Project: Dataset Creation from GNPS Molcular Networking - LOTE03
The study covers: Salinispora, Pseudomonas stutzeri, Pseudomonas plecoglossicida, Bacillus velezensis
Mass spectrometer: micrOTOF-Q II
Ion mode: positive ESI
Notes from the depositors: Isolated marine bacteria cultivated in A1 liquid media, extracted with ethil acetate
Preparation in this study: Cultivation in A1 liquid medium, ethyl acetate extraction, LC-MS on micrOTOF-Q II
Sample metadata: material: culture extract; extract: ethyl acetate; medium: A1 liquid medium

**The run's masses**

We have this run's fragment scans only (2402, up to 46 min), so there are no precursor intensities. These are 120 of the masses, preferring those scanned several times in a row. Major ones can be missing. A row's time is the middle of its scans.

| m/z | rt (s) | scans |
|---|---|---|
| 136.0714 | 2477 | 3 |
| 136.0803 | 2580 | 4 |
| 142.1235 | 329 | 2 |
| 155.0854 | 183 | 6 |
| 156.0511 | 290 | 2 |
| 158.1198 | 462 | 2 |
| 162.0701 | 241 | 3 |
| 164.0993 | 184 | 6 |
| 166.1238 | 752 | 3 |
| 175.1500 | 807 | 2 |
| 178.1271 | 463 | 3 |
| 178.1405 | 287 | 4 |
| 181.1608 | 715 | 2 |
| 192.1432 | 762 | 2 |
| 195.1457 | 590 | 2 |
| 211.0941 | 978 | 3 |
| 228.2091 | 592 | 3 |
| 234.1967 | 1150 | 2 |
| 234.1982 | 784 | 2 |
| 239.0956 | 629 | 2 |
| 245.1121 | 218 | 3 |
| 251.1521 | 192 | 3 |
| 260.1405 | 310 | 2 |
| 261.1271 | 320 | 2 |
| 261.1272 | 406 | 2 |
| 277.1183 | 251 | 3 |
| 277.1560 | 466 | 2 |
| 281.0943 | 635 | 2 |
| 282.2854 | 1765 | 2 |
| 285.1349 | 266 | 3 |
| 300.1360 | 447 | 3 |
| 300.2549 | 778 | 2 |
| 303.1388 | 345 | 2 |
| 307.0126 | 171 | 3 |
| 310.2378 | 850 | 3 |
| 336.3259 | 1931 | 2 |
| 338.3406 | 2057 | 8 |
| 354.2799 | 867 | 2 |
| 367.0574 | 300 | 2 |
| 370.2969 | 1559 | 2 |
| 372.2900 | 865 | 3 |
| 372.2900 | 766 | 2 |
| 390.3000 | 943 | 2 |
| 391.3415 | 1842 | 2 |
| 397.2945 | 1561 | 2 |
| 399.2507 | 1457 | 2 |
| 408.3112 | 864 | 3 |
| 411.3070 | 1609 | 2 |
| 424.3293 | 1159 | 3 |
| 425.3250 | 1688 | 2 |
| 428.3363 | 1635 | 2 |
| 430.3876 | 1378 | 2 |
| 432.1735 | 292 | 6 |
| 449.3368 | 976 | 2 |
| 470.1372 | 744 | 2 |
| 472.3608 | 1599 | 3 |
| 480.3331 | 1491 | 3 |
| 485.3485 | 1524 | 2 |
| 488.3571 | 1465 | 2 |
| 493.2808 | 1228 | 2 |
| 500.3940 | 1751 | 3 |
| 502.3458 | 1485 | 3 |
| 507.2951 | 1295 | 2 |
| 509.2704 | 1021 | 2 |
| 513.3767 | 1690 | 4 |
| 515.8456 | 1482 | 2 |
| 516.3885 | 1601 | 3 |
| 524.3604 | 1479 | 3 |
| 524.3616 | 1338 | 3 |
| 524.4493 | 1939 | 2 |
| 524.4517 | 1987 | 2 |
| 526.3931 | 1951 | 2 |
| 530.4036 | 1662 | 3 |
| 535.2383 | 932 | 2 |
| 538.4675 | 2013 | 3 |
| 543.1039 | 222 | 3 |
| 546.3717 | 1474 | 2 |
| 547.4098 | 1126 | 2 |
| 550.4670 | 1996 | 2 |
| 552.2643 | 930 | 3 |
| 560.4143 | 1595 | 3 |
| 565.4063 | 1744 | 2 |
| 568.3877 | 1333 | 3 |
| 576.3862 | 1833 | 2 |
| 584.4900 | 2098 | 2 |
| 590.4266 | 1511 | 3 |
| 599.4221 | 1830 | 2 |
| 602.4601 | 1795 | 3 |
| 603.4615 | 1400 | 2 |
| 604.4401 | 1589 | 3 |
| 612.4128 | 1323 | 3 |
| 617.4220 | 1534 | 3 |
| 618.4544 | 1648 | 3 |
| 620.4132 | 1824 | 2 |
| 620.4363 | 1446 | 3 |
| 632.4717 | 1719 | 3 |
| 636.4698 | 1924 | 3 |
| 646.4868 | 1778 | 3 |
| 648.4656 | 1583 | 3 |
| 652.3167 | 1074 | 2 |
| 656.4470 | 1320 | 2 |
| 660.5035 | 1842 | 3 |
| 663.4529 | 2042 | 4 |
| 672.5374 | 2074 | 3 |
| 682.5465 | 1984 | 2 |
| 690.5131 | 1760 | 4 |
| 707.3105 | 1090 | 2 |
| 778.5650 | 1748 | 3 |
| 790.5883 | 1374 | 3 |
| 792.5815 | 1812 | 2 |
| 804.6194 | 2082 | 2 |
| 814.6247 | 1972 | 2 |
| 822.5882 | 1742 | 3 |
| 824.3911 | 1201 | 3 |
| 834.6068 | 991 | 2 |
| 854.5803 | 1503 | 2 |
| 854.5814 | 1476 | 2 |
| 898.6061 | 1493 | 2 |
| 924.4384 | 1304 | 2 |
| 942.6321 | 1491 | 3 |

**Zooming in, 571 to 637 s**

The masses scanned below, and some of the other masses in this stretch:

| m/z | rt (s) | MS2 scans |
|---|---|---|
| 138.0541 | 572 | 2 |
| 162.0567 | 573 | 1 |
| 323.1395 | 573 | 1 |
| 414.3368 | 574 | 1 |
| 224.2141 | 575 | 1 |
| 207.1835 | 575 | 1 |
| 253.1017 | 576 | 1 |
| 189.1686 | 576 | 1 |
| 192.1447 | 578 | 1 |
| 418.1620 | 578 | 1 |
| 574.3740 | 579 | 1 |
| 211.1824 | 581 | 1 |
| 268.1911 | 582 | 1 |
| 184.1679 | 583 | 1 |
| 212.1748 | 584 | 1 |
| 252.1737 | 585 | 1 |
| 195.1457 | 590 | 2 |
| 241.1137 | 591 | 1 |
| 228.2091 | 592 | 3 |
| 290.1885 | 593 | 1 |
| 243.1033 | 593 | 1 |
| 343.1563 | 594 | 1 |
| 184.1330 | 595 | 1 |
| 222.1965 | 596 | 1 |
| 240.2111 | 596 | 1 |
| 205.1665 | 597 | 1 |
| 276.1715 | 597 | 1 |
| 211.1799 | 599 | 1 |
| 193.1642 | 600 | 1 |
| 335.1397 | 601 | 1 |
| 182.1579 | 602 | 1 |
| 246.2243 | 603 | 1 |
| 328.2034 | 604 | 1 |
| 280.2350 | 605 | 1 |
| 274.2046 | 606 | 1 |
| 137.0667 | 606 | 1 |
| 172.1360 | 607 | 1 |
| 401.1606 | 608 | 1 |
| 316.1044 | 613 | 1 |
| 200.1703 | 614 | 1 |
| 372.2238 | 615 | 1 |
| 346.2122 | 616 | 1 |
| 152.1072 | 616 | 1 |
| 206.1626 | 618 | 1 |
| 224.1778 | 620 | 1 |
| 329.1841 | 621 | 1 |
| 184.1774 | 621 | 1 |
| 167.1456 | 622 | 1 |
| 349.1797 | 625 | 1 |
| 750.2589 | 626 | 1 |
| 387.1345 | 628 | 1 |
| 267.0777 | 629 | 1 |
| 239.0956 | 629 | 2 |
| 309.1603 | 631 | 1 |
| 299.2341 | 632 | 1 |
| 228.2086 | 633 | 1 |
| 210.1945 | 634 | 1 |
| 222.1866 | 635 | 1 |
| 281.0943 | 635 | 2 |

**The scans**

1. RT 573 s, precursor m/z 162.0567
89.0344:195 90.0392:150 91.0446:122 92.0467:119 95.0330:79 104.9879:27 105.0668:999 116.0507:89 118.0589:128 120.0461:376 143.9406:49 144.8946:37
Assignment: Ion formula probably C9H8NO2+. A better scan would help confirm this. Some main peaks are unassigned, so the spectrum may be mixed.

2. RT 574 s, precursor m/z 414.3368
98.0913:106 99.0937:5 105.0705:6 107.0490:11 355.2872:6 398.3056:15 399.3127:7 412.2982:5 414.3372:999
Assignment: Ion C27H44NO2+, likely [M+H]+ of C27H43NO2; structure open.

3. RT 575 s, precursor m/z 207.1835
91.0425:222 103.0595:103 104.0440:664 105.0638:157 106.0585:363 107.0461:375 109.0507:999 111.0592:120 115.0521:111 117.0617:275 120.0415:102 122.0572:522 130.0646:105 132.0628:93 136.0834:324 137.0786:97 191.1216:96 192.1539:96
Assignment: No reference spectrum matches. Formula: undetermined.

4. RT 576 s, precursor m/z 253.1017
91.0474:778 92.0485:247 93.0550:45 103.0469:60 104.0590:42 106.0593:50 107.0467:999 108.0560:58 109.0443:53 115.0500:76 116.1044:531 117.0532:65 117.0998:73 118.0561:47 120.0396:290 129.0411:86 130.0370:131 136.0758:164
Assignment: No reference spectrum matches. Formula: undetermined. Losses from the precursor: C6H10O5 to 91.0474. Low-mass fragments fit 117.0532 C5H9O3+.

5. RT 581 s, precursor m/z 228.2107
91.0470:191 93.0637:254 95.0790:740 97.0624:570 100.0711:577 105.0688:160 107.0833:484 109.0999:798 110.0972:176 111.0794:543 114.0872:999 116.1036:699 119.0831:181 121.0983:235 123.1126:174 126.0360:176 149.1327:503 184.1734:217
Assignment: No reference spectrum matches. Formula: undetermined.

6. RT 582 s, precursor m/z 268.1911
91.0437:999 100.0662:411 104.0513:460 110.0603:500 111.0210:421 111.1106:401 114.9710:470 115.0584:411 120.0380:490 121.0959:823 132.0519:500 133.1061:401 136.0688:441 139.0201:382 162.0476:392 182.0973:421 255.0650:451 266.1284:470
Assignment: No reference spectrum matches. Formula: undetermined.

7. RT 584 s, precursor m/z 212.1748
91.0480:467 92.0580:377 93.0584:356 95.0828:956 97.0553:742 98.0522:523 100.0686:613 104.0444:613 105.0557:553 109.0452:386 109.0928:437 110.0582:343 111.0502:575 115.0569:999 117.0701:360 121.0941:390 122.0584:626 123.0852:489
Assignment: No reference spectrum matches. Formula: undetermined.

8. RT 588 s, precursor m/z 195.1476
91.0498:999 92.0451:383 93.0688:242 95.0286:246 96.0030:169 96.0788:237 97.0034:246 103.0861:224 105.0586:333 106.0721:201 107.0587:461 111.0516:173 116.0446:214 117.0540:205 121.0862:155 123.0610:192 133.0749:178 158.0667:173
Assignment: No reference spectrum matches. Formula: undetermined. Low-mass fragments fit 103.0861 C4H11N2O+.

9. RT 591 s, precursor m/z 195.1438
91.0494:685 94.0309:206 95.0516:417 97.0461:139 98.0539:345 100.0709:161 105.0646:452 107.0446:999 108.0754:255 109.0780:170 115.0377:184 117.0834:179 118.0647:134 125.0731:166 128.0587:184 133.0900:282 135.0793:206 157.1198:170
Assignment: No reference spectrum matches. Formula: undetermined. Low-mass fragments fit 105.0646 C3H9N2O2+.

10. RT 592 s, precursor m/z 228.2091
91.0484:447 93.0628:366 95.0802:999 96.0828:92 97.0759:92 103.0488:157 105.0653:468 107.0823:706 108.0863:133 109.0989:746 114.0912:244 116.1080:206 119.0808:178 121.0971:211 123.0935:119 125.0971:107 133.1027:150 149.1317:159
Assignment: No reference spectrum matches. Formula: undetermined.

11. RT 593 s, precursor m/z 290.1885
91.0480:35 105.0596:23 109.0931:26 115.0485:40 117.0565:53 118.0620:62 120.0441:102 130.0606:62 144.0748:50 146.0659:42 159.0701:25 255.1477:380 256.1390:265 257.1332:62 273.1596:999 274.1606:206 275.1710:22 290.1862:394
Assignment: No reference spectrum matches. Formula candidates: C16H24N3O2+ 0.87. Top candidate: [M+H]+ of C16H23N3O2. Assuming C16H24N3O2+: fragment formulas: 273.1596 C16H21N2O2+, 255.1477 C16H19N2O+, 130.0606 C4H8N3O2+, 120.0441 C7H6NO+, 118.0620 C3H8N3O2+. Losses from the precursor: NH3 to 273.1596.

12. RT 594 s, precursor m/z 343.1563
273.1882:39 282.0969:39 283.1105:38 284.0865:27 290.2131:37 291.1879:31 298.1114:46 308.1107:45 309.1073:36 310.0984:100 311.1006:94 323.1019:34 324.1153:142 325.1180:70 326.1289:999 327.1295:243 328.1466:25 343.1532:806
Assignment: Ion formula probably C21H19N4O+.
Peak formulas, by exact mass:
  343.1532 precursor
  326.1289 C21H16N3O+

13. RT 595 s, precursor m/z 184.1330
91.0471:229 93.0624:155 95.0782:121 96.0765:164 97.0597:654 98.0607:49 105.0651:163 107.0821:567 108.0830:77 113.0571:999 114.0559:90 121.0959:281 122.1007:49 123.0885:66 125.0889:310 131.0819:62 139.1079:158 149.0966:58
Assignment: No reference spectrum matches. Formula: undetermined. Low-mass fragments fit 114.0559 C5H8NO2+.

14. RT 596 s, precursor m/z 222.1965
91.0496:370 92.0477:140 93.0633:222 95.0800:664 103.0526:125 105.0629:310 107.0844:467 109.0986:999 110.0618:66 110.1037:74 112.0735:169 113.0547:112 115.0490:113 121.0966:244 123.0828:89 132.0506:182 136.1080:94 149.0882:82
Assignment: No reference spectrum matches. Formula: undetermined.

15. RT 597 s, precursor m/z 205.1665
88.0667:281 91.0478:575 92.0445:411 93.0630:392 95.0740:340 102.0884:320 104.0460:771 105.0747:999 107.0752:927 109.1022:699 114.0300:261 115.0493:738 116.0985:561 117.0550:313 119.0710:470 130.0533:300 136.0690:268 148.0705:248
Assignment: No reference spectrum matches. Formula: undetermined. Low-mass fragments fit 109.1022 C8H13+.

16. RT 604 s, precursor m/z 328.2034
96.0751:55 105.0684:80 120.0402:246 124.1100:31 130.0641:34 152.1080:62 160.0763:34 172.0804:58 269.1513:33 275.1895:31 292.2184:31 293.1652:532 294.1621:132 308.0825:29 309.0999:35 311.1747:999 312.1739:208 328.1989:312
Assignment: Composition C19H26N3O2+; not identified further.
Peak formulas, by exact mass:
  328.1989 precursor
  312.1739 C18H22N3O2+
  311.1747 C19H23N2O2+
  294.1621 C18H20N3O+
  293.1652 C19H21N2O+
  152.1080 C9H14NO+
  105.0684 C8H9+

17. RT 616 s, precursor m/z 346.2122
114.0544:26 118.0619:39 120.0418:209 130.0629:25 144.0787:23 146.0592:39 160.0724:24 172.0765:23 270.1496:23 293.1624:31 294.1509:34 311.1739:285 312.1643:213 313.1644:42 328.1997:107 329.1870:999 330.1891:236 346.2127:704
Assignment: Ion formula probably C19H28N3O3+.
Peak formulas, by exact mass:
  346.2127 precursor
  329.1870 C19H25N2O3+
  328.1997 C19H26N3O2+
  311.1739 C19H23N2O2+

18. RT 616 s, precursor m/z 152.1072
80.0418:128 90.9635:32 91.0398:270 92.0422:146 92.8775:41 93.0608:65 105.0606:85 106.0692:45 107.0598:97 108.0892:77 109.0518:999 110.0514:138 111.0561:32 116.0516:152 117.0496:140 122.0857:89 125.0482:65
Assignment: Ion C9H14NO+, likely [M+H]+ of C9H13NO; structure open.

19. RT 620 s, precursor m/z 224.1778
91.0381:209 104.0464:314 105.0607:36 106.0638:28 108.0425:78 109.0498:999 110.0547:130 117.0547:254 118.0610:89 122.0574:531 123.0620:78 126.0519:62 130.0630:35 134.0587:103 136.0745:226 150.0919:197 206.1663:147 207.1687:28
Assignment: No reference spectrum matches. Formula: undetermined. Losses from the precursor: H2O to 206.1663.

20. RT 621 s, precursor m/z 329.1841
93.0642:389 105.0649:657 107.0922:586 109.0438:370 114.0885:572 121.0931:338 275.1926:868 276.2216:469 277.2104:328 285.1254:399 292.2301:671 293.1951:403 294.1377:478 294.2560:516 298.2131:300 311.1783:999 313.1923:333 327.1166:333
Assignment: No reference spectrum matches. Formula: undetermined.

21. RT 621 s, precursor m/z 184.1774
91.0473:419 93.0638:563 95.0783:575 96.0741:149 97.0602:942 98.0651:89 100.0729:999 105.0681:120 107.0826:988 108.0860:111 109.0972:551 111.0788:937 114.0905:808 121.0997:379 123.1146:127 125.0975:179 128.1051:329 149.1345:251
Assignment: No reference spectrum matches. Formula: undetermined.

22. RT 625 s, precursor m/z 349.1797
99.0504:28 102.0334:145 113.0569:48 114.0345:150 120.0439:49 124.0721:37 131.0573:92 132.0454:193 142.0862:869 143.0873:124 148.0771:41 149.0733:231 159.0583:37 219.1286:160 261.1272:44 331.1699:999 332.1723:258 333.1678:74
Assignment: Ion formula probably C15H29N2O5S+.
Peak formulas, by exact mass:
  331.1699 C15H27N2O4S+
  261.1272 C11H21N2O3S+
  149.0733 C5H13N2OS+
  148.0771 C9H10NO+
  142.0862 C7H12NO2+
  132.0454 C8H6NO+
  120.0439 C7H6NO+
  102.0334 C7H4N+

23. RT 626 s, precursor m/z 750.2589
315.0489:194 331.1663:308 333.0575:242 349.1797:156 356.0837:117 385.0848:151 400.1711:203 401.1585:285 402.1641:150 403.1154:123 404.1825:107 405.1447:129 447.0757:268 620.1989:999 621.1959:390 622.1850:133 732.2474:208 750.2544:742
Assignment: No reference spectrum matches. Formula candidates: C35H44NO17+ 0.26. Losses from the precursor: H2O to 732.2474.

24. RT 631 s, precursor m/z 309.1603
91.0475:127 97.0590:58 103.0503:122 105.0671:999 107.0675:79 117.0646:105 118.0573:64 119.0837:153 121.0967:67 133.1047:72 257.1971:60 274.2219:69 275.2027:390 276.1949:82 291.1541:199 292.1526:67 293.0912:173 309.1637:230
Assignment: Ion formula probably C19H21N2O2+.
Peak formulas, by exact mass:
  121.0967 C4H13N2O2+
  117.0646 C4H9N2O2+
  105.0671 C3H9N2O2+
  103.0503 C3H7N2O2+

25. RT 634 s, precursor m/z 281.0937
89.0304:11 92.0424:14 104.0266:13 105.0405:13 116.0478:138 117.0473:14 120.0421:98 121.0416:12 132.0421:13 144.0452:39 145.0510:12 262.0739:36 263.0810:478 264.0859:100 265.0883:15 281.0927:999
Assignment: Ion formula probably C16H13N2O3+.
Peak formulas, by exact mass:
  281.0927 precursor
  263.0810 C16H11N2O2+
  144.0452 C9H6NO+

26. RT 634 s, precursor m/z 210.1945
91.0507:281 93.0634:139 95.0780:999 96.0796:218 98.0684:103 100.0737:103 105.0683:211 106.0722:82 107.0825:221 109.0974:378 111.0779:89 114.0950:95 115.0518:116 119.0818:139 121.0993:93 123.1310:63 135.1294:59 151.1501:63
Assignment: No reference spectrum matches. Formula: undetermined.

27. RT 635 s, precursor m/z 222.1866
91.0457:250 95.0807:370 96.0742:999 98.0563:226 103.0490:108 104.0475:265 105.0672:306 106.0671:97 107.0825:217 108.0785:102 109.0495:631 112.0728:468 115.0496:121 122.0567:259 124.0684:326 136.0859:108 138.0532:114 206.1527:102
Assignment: Ion formula probably C14H24NO+. Some main peaks are unassigned, so the spectrum may be mixed.

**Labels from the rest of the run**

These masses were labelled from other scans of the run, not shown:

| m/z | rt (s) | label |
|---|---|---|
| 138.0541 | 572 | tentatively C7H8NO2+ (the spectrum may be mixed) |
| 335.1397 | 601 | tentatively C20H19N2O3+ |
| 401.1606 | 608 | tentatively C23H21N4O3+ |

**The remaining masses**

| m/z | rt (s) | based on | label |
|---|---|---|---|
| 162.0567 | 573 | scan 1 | tentatively C9H8NO2+ (the spectrum may be mixed) |
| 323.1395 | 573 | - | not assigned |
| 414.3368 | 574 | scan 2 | probably C27H43NO2 [M+H]+ |
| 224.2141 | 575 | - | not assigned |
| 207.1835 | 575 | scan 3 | not assigned |
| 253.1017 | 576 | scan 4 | not assigned |
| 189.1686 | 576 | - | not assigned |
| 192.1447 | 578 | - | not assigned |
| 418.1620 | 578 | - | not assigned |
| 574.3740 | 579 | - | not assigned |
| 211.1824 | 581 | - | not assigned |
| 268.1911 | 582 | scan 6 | not assigned |
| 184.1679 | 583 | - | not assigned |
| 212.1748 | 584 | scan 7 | not assigned |
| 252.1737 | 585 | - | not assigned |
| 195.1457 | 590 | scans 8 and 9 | not assigned |
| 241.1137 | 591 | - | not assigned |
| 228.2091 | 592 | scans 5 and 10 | not assigned |
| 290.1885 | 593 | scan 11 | not assigned |
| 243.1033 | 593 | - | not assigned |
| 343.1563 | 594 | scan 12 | tentatively C21H19N4O+ |
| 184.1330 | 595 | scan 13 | not assigned |
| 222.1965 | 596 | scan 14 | not assigned |
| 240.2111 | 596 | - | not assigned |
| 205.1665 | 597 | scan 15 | not assigned |
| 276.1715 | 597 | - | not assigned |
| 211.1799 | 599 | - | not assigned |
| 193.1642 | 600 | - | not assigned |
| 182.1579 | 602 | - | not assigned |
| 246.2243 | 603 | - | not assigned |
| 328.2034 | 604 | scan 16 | C19H26N3O2+ |
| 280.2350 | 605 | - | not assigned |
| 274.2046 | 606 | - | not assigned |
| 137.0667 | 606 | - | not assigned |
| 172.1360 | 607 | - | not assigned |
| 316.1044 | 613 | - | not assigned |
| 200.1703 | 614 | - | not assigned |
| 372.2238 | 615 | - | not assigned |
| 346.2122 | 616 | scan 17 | tentatively C19H28N3O3+ |
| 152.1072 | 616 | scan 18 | probably C9H13NO [M+H]+ |
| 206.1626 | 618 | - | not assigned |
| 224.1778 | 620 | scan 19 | not assigned |
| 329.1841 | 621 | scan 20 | not assigned |
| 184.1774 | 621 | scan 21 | not assigned |
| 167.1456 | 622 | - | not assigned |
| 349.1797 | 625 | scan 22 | tentatively C15H29N2O5S+ |
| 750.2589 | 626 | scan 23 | not assigned |
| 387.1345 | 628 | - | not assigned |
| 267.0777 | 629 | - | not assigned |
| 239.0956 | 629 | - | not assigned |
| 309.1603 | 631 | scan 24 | tentatively C19H21N2O2+ |
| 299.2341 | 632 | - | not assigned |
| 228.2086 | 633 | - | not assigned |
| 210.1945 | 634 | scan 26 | not assigned |
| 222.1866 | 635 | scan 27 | tentatively C14H24NO+ (the spectrum may be mixed) |
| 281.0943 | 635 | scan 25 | tentatively C16H13N2O3+ |